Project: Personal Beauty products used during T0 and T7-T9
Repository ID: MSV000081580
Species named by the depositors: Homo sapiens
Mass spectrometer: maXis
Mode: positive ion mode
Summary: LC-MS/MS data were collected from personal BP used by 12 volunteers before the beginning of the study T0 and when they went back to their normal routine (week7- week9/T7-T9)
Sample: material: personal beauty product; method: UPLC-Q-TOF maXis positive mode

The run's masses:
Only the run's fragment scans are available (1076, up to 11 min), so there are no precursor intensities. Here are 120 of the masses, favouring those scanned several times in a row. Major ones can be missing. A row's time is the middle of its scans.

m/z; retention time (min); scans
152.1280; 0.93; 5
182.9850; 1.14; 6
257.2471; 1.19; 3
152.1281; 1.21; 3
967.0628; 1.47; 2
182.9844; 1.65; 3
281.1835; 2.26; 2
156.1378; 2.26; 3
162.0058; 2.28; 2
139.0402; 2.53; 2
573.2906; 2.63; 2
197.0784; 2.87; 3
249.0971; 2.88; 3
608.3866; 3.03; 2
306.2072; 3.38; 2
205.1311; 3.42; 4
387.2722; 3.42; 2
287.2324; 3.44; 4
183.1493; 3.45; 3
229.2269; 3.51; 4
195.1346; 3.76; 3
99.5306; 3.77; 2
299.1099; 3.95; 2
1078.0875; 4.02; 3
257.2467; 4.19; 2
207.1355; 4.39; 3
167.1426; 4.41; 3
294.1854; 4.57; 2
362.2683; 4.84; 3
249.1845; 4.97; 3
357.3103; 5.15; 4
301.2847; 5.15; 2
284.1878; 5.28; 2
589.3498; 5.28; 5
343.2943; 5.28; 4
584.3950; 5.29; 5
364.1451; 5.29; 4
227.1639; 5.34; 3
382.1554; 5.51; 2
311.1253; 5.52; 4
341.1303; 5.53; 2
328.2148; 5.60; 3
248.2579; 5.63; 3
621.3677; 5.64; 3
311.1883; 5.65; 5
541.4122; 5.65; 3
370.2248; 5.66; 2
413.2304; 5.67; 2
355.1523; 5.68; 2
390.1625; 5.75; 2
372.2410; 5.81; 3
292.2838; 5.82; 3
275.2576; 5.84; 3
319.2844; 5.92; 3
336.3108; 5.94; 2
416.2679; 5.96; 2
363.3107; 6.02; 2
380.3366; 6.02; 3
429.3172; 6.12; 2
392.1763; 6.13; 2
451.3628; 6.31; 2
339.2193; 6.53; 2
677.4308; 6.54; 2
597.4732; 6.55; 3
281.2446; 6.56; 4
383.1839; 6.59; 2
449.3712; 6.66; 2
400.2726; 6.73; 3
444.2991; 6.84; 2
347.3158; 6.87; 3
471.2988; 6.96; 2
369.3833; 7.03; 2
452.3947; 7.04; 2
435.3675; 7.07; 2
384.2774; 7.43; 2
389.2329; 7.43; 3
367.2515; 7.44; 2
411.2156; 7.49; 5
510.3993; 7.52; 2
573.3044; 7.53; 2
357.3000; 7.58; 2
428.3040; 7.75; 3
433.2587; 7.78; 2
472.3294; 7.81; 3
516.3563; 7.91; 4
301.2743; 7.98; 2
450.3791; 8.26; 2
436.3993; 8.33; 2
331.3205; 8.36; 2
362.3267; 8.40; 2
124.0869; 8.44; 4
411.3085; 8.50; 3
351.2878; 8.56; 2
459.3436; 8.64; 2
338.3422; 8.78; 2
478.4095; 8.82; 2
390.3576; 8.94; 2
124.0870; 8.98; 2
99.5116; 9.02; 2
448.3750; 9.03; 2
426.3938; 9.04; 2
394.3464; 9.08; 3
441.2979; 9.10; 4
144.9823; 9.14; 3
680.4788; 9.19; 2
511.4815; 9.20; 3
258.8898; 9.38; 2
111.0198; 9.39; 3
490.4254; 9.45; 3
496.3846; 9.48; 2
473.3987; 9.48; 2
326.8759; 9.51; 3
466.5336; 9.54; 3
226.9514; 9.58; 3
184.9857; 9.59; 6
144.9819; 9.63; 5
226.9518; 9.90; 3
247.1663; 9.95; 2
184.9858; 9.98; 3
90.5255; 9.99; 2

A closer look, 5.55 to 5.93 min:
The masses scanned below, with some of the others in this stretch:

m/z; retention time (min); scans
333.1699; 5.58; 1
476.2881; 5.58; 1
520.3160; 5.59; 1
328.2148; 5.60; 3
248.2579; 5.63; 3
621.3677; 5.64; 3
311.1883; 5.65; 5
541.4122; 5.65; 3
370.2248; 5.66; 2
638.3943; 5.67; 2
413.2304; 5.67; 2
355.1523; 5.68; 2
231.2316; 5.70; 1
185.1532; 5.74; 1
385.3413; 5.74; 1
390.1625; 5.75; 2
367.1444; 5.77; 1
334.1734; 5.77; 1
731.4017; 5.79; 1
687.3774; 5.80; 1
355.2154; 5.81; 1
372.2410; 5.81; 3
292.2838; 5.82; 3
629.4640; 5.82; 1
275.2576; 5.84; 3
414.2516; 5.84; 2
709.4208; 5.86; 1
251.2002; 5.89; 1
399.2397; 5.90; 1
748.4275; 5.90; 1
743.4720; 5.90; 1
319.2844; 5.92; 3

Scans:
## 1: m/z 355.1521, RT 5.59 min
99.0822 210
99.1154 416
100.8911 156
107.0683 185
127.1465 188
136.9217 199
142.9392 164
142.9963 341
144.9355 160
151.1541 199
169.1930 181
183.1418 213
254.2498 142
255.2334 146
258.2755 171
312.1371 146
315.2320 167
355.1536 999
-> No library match. No formula scored well. Fragments with one fitting formula: 142.9963 C5H3O5+, 99.1154 C7H15+.

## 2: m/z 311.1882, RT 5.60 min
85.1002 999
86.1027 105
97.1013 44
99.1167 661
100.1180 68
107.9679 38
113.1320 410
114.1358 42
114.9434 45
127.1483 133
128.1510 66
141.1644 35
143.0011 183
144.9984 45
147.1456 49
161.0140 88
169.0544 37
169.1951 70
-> Tentatively C12-ae1s (tentative), CCCCCCCCCCCCOCCOS(=O)(=O)O or a related isomer (C14H30O5S, [M+H]+). Another ion of the same compound would help confirm this.
Assigned peaks: 169.1951 = C12H25+; 143.0011 = C2H7O5S+; 127.1483 = C9H19+; 113.1320 = C8H17+; 99.1167 = C7H15+; 97.1013 = C7H13+; 85.1002 = C6H13+

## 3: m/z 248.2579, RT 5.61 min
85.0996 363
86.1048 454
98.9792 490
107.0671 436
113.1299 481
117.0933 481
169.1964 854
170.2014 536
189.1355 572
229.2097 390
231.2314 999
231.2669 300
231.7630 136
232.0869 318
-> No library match. No formula scored well. Mass differences fit NH3 to 231.2314.

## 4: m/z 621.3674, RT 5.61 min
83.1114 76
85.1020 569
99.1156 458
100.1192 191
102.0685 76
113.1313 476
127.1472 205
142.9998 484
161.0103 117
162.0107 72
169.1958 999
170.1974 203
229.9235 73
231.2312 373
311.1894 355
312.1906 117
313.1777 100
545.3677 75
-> Appears at about the same time as scan 2, and together they fit one molecule, C14H30O5S, as [M+H]+ there and [2M+H]+ here. That would make the ion C28H61O10S2+.
Assigned peaks: 313.1777 = C20H25O3+; 311.1894 = C14H31O5S+; 231.2312 = C14H31O2+; 169.1958 = C12H25+; 161.0103 = C6H9OS2+; 142.9998 = C2H7O5S+; 127.1472 = C9H19+; 113.1313 = C8H17+; 99.1156 = C7H15+; 85.1020 = C6H13+
Candidates for C14H30O5S [2M+H]+, with the chance of each: C12-ae1s (tentative), CCCCCCCCCCCCOCCOS(=O)(=O)O (0.11); not listed (0.89)

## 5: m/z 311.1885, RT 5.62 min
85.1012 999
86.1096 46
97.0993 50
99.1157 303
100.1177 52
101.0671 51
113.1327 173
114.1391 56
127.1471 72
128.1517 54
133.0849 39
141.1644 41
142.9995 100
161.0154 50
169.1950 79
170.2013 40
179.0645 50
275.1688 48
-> Tentatively C12-ae1s (tentative), CCCCCCCCCCCCOCCOS(=O)(=O)O or a related isomer (C14H30O5S, [M+H]+). Another ion of the same compound would help confirm this.
Assigned peaks: 275.1688 = C14H27O3S+ (2 H2O lost); 169.1950 = C12H25+; 142.9995 = C2H7O5S+; 141.1644 = C10H21+; 127.1471 = C9H19+; 113.1327 = C8H17+; 99.1157 = C7H15+; 85.1012 = C6H13+

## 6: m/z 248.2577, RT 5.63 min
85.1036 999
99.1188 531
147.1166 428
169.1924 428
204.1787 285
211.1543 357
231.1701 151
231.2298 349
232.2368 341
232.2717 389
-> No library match. No formula scored well. Mass differences fit NH3 to 231.2298.

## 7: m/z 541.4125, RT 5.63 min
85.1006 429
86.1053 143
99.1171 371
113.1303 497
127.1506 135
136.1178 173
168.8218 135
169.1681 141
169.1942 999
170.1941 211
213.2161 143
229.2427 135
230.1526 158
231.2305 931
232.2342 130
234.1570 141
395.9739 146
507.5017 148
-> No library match. No formula scored well. Fragments with one fitting formula: 169.1942 C12H25+, 99.1171 C7H15+, 85.1006 C6H13+.

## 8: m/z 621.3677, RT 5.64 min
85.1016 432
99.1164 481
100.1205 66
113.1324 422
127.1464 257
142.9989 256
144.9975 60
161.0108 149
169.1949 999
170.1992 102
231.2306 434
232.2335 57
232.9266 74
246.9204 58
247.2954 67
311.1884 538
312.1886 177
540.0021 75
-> Comes out with scan 2, and together they fit one molecule, C14H30O5S, as [M+H]+ there and [2M+H]+ here. The ion is then C28H61O10S2+.
Assigned peaks: 231.2306 = C14H31O2+; 169.1949 = C12H25+; 142.9989 = C6H7S2+; 113.1324 = C8H17+; 99.1164 = C7H15+; 85.1016 = C6H13+

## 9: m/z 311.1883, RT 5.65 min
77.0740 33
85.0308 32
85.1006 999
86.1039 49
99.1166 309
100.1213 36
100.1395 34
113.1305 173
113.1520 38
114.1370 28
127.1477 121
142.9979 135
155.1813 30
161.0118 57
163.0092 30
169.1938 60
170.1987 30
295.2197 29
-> Tentatively C12-ae1s (tentative), CCCCCCCCCCCCOCCOS(=O)(=O)O or a related isomer (C14H30O5S, [M+H]+). Another ion of the same compound would help confirm this.
Assigned peaks: 169.1938 = C12H25+; 127.1477 = C9H19+; 99.1166 = C7H15+; 85.1006 = C6H13+

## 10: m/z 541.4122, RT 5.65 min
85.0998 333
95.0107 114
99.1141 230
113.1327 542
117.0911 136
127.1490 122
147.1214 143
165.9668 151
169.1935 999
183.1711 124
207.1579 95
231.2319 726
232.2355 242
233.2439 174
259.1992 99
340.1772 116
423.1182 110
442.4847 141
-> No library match. No formula scored well. Fragments with one fitting formula: 169.1935 C12H25+, 127.1490 C9H19+, 113.1327 C8H17+, 85.0998 C6H13+.

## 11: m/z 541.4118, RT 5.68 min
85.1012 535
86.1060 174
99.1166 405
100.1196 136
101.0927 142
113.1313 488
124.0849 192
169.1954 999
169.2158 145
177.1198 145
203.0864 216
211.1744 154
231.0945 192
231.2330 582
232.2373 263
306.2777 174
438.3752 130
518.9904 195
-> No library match. No formula scored well. Fragments with one fitting formula: 169.1954 C12H25+, 113.1313 C8H17+, 99.1166 C7H15+, 85.1012 C6H13+.

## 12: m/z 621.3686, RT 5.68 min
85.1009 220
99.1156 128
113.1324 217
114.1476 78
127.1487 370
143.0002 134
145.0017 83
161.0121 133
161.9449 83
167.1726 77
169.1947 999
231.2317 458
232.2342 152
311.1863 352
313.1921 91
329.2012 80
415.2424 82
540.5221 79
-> Appears at about the same time as scan 2, and the two masses fit one molecule, C14H30O5S, as [M+H]+ there and [2M+H]+ here. So this ion is probably C28H61O10S2+.
Assigned peaks: 231.2317 = C14H31O2+; 169.1947 = C12H25+; 143.0002 = C2H7O5S+; 127.1487 = C9H19+; 113.1324 = C8H17+; 99.1156 = C7H15+; 85.1009 = C6H13+
Candidates for C14H30O5S [2M+H]+, with the chance of each: C12-ae1s (tentative), CCCCCCCCCCCCOCCOS(=O)(=O)O (0.11); not listed (0.89)

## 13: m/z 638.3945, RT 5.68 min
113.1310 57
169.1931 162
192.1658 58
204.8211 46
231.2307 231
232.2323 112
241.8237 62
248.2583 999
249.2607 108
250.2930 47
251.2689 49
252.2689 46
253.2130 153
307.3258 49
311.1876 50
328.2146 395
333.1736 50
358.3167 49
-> Appears at about the same time as scan 2, and together they fit one molecule, C14H30O5S, as [M+H]+ there and [2M+NH4]+ here. So this ion is probably C28H64NO10S2+.

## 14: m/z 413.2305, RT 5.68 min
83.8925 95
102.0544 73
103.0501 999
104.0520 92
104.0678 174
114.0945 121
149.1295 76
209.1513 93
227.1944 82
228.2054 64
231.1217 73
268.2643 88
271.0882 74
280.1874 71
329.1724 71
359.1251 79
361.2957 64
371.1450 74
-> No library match. No formula scored well. Fragments with one fitting formula: 102.0544 C4H8NO2+.

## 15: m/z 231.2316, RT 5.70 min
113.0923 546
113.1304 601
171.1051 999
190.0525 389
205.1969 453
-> Best ion formula, uncertain: C14H31O2+. Another ion of the same compound would help confirm this. Much of the strong signal is not assigned to this ion.

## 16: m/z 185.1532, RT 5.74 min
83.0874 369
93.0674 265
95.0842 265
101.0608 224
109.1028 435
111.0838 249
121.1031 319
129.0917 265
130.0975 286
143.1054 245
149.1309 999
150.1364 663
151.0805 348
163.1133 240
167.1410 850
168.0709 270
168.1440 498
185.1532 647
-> Composition C11H21O2+; not identified further. A better scan would help confirm this. Much of the strong signal is not assigned to this ion.

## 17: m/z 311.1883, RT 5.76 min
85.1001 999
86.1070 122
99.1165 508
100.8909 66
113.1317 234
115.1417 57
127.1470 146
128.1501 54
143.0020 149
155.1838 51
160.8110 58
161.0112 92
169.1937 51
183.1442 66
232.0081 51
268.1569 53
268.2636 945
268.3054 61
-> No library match. No formula scored well. Fragments with one fitting formula: 169.1937 C12H25+, 127.1470 C9H19+, 113.1317 C8H17+, 99.1165 C7H15+, 85.1001 C6H13+.

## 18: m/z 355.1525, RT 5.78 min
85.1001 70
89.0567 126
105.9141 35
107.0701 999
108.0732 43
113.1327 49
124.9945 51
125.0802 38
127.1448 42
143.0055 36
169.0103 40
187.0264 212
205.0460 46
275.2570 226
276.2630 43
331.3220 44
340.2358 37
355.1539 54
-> Appears at about the same time as scan 2, and the two masses fit one molecule, C14H30O5S, as [M+H]+ there and [M+2Na-H]+ here. Without that clue: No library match. No formula scored well. Fragments with one fitting formula: 107.0701 C4H11O3+, 85.1001 C6H13+.

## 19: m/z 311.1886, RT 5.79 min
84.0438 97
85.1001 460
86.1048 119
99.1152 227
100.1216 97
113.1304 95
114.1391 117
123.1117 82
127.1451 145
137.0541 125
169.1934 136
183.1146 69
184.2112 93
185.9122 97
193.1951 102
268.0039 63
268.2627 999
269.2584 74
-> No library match. No formula scored well. Fragments with one fitting formula: 169.1934 C12H25+, 85.1001 C6H13+.

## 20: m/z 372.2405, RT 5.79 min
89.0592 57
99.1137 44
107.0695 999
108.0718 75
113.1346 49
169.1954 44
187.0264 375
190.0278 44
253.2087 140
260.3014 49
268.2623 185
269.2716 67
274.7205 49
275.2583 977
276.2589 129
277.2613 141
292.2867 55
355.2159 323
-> Tentatively 2-(2-dodecoxyethoxy)ethyl hydrogen sulfate, CCCCCCCCCCCCOCCOCCOS(=O)(=O)O or a related isomer (C16H34O6S, [M+NH4]+).
Assigned peaks: 355.2159 = C16H35O6S+ (NH3 lost); 275.2583 = C16H35O3+ (H3NO3S lost); 187.0264 = C4H11O6S+; 169.1954 = C12H25+; 107.0695 = C4H11O3+; 89.0592 = C4H9O2+

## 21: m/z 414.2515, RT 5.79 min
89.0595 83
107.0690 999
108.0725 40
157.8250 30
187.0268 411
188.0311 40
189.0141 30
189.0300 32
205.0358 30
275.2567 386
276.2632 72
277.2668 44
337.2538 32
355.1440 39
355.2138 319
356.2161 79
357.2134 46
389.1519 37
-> Ion C18H40NO7S+, likely [M+NH4]+ of C18H36O7S; structure open.
Assigned peaks: 355.2138 = C16H35O6S+ (C2H5NO lost); 275.2567 = C16H35O3+; 187.0268 = C4H11O6S+; 107.0690 = C4H11O3+; 89.0595 = C4H9O2+
Candidates for C18H36O7S [M+NH4]+, with the chance of each: CCCCCCCCCCCCOCCOCCOS(=O)(=O)OC(C)=O (in silico) (0.16); not listed (0.84)

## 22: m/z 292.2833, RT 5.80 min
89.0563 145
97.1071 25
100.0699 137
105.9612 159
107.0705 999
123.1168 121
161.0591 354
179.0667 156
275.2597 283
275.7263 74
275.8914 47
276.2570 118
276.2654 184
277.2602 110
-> Ion C16H38NO3+, likely [M+NH4]+ of C16H34O3; structure open. A better scan would help confirm this.
Assigned peaks: 275.2597 = C16H35O3+ (NH3 lost); 123.1168 = C9H15+; 107.0705 = C4H11O3+
Candidates for C16H34O3 [M+NH4]+, with the chance of each: 2-(2-dodecoxyethoxy)ethanol, CCCCCCCCCCCCOCCOCCO (0.42); 2-[2-(10-methylundecoxy)ethoxy]ethanol, CC(C)CCCCCCCCCOCCOCCO (0.03); not listed (0.55)

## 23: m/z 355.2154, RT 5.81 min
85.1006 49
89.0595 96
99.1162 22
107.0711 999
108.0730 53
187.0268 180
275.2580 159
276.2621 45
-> Comes out with scan 20, and the two masses fit one molecule, C16H34O6S, as [M+NH4]+ there and [M+H]+ here. [M+H]+ of C16H34O6S; probably 2-(2-dodecoxyethoxy)ethyl hydrogen sulfate, CCCCCCCCCCCCOCCOCCOS(=O)(=O)O or a near isomer. Class: Organic sulfuric acids and derivatives.
Assigned peaks: 275.2580 = C16H35O3+ (SO3 lost); 187.0268 = C4H11O6S+; 107.0711 = C4H11O3+; 89.0595 = C4H9O2+; 85.1006 = C6H13+

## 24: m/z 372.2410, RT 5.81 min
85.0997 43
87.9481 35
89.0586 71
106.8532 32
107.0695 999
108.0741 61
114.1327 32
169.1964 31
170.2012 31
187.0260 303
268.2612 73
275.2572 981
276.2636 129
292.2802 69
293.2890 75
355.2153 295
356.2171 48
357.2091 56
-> Elutes with scan 23, and together they fit one molecule, C16H34O6S, as [M+H]+ there and [M+NH4]+ here. Tentatively 2-(2-dodecoxyethoxy)ethyl hydrogen sulfate, CCCCCCCCCCCCOCCOCCOS(=O)(=O)O or a related isomer (C16H34O6S, [M+NH4]+).
Assigned peaks: 355.2153 = C16H35O6S+ (NH3 lost); 275.2572 = C16H35O3+ (H3NO3S lost); 187.0260 = C4H11O6S+; 107.0695 = C4H11O3+; 89.0586 = C4H9O2+; 85.0997 = C6H13+

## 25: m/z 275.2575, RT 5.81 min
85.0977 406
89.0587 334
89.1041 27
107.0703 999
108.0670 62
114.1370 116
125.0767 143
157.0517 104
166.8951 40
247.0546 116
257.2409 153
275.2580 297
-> Appears at about the same time as scan 22, and together they fit one molecule, C16H34O3, as [M+NH4]+ there and [M+H]+ here. Tentatively 2-(2-dodecoxyethoxy)ethanol, CCCCCCCCCCCCOCCOCCO or a related isomer (C16H34O3, [M+H]+). A better scan would help confirm this.
Assigned peaks: 275.2580 = C16H35O3+ (precursor); 107.0703 = C4H11O3+

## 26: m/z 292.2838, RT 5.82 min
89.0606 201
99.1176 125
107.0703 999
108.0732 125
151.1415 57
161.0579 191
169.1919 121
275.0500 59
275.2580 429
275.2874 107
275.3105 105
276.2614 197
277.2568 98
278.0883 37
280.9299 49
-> Elutes with scan 25, and together they fit one molecule, C16H34O3, as [M+H]+ there and [M+NH4]+ here. The ion is then C16H38NO3+.
Assigned peaks: 275.2580 = C16H35O3+ (NH3 lost); 107.0703 = C4H11O3+; 99.1176 = C7H15+
Candidates for C16H34O3 [M+NH4]+, with the chance of each: 2-(2-dodecoxyethoxy)ethanol, CCCCCCCCCCCCOCCOCCO (0.42); 2-[2-(10-methylundecoxy)ethoxy]ethanol, CC(C)CCCCCCCCCOCCOCCO (0.03); not listed (0.55)

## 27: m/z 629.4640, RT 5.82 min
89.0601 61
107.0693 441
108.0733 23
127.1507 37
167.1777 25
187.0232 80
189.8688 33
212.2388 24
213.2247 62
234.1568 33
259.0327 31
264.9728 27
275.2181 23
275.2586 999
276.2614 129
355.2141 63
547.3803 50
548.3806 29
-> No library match. No formula scored well. Fragments with one fitting formula: 107.0693 C4H11O3+, 89.0601 C4H9O2+.

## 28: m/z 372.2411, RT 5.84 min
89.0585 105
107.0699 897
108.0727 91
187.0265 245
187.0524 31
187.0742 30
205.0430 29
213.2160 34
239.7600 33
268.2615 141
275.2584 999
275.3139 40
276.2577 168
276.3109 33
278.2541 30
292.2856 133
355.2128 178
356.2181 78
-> Comes out with scan 23, and the two masses fit one molecule, C16H34O6S, as [M+H]+ there and [M+NH4]+ here. Tentatively 2-(2-dodecoxyethoxy)ethyl hydrogen sulfate, CCCCCCCCCCCCOCCOCCOS(=O)(=O)O or a related isomer (C16H34O6S, [M+NH4]+).
Assigned peaks: 355.2128 = C16H35O6S+ (NH3 lost); 275.2584 = C16H35O3+ (H3NO3S lost); 187.0265 = C4H11O6S+; 107.0699 = C4H11O3+; 89.0585 = C4H9O2+

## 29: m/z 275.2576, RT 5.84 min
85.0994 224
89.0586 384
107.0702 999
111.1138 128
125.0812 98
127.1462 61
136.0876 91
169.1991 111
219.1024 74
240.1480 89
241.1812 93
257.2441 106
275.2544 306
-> Elutes with scan 22, and the two masses fit one molecule, C16H34O3, as [M+NH4]+ there and [M+H]+ here. Tentatively 2-(2-dodecoxyethoxy)ethanol, CCCCCCCCCCCCOCCOCCO or a related isomer (C16H34O3, [M+H]+). A better scan would help confirm this.
Assigned peaks: 107.0702 = C4H11O3+

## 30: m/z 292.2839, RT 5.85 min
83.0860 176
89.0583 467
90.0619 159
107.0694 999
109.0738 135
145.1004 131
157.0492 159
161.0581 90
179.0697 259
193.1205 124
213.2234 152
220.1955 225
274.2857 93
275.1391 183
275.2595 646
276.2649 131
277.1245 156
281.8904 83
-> Appears at about the same time as scan 25, and together they fit one molecule, C16H34O3, as [M+H]+ there and [M+NH4]+ here. So this ion is probably C16H38NO3+.
Assigned peaks: 275.2595 = C16H35O3+ (NH3 lost); 107.0694 = C4H11O3+; 83.0860 = C6H11+
Candidates for C16H34O3 [M+NH4]+, with the chance of each: 2-(2-dodecoxyethoxy)ethanol, CCCCCCCCCCCCOCCOCCO (0.42); 2-[2-(10-methylundecoxy)ethoxy]ethanol, CC(C)CCCCCCCCCOCCOCCO (0.03); not listed (0.55)

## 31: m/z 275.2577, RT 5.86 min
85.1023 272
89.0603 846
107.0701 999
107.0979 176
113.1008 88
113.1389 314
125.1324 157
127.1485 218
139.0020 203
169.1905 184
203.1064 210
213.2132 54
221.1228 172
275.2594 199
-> Appears at about the same time as scan 22, and the two masses fit one molecule, C16H34O3, as [M+NH4]+ there and [M+H]+ here. Tentatively 2-(2-dodecoxyethoxy)ethanol, CCCCCCCCCCCCOCCOCCO or a related isomer (C16H34O3, [M+H]+).
Assigned peaks: 275.2594 = C16H35O3+ (precursor); 127.1485 = C9H19+; 125.1324 = C9H17+; 107.0701 = C4H11O3+; 85.1023 = C6H13+

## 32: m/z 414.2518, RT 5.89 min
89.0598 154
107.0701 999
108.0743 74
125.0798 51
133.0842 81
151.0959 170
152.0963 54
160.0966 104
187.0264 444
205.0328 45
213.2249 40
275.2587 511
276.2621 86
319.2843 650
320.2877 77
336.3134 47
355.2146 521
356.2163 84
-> Ion C18H40NO7S+, likely [M+NH4]+ of C18H36O7S; structure open.
Assigned peaks: 355.2146 = C16H35O6S+ (C2H5NO lost); 319.2843 = C18H39O4+ (HNO3S lost); 275.2587 = C16H35O3+; 187.0264 = C4H11O6S+; 160.0966 = C7H14NO3+; 151.0959 = C6H15O4+; 107.0701 = C4H11O3+; 89.0598 = C4H9O2+
Candidates for C18H36O7S [M+NH4]+, with the chance of each: CCCCCCCCCCCCOCCOCCOS(=O)(=O)OC(C)=O (in silico) (0.16); not listed (0.84)

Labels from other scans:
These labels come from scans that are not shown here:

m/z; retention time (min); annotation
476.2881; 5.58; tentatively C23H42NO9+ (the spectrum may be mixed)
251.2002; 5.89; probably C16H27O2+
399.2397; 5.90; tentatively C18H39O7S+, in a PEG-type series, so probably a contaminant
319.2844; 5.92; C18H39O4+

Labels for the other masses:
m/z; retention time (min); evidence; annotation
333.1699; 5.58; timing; probably [M+Na]+ of the molecule that gives 311.1883 (tentatively C12-ae1s (tentative) or an isomer), usually a lab contaminant
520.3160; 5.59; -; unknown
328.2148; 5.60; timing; probably [M+NH4]+ of the molecule that gives 311.1883 (tentatively C12-ae1s (tentative) or an isomer), usually a lab contaminant
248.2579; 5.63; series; likely an ethoxylated polymer, in a series 44.026 Da apart in neutral mass
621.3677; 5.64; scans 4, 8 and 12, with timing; probably [2M+H]+ of the molecule that gives 311.1883 (tentatively C12-ae1s (tentative) or an isomer), usually a lab contaminant
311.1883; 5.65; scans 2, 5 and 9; tentatively C12-ae1s (tentative) or an isomer, C14H30O5S [M+H]+, usually a lab contaminant
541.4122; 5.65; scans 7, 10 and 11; unknown
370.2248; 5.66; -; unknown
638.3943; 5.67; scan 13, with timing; probably [2M+NH4]+ of the molecule that gives 311.1883 (tentatively C12-ae1s (tentative) or an isomer), usually a lab contaminant
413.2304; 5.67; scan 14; unknown
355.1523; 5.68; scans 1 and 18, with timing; probably [M+2Na-H]+ of the molecule that gives 311.1883 (tentatively C12-ae1s (tentative) or an isomer), usually a lab contaminant
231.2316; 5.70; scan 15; tentatively C14H31O2+ (the spectrum may be mixed)
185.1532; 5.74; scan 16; probably C11H21O2+ (the spectrum may be mixed)
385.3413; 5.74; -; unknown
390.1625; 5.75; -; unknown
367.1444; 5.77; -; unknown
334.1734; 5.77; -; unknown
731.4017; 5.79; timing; probably [2M+Na]+ of the molecule that gives 355.2154 (likely 2-(2-dodecoxyethoxy)ethyl hydrogen sulfate or an isomer), usually a lab contaminant
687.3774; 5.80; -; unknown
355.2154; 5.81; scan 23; likely 2-(2-dodecoxyethoxy)ethyl hydrogen sulfate or an isomer, C16H34O6S [M+H]+, usually a lab contaminant
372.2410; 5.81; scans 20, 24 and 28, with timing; probably [M+NH4]+ of the molecule that gives 355.2154 (likely 2-(2-dodecoxyethoxy)ethyl hydrogen sulfate or an isomer), usually a lab contaminant
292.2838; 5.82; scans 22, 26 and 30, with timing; probably [M+NH4]+ of the molecule that gives 275.2576 (tentatively 2-(2-dodecoxyethoxy)ethanol or an isomer), usually a lab contaminant
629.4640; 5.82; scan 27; unknown
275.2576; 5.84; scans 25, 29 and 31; tentatively 2-(2-dodecoxyethoxy)ethanol or an isomer, C16H34O3 [M+H]+, usually a lab contaminant
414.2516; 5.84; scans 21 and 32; probably C18H36O7S [M+NH4]+
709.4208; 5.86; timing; probably [2M+H]+ of the molecule that gives 355.2154 (likely 2-(2-dodecoxyethoxy)ethyl hydrogen sulfate or an isomer), usually a lab contaminant
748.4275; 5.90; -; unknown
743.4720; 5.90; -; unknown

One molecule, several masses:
- At 5.65 min, 6 masses probably come from one molecule, tentatively C12-ae1s (tentative) or an isomer (C14H30O5S), usually a lab contaminant: 311.1883 [M+H]+, 333.1699 [M+Na]+, 328.2148 [M+NH4]+, 355.1523 [M+2Na-H]+, 621.3677 [2M+H]+ and 638.3943 [2M+NH4]+.
- At 5.81 min, 4 masses probably come from one molecule, likely 2-(2-dodecoxyethoxy)ethyl hydrogen sulfate or an isomer (C16H34O6S), usually a lab contaminant: 355.2154 [M+H]+, 372.2410 [M+NH4]+, 709.4208 [2M+H]+ and 731.4017 [2M+Na]+.
- At 5.84 min, 2 masses probably come from one molecule, tentatively 2-(2-dodecoxyethoxy)ethanol or an isomer (C16H34O3), usually a lab contaminant: 275.2576 [M+H]+ and 292.2838 [M+NH4]+.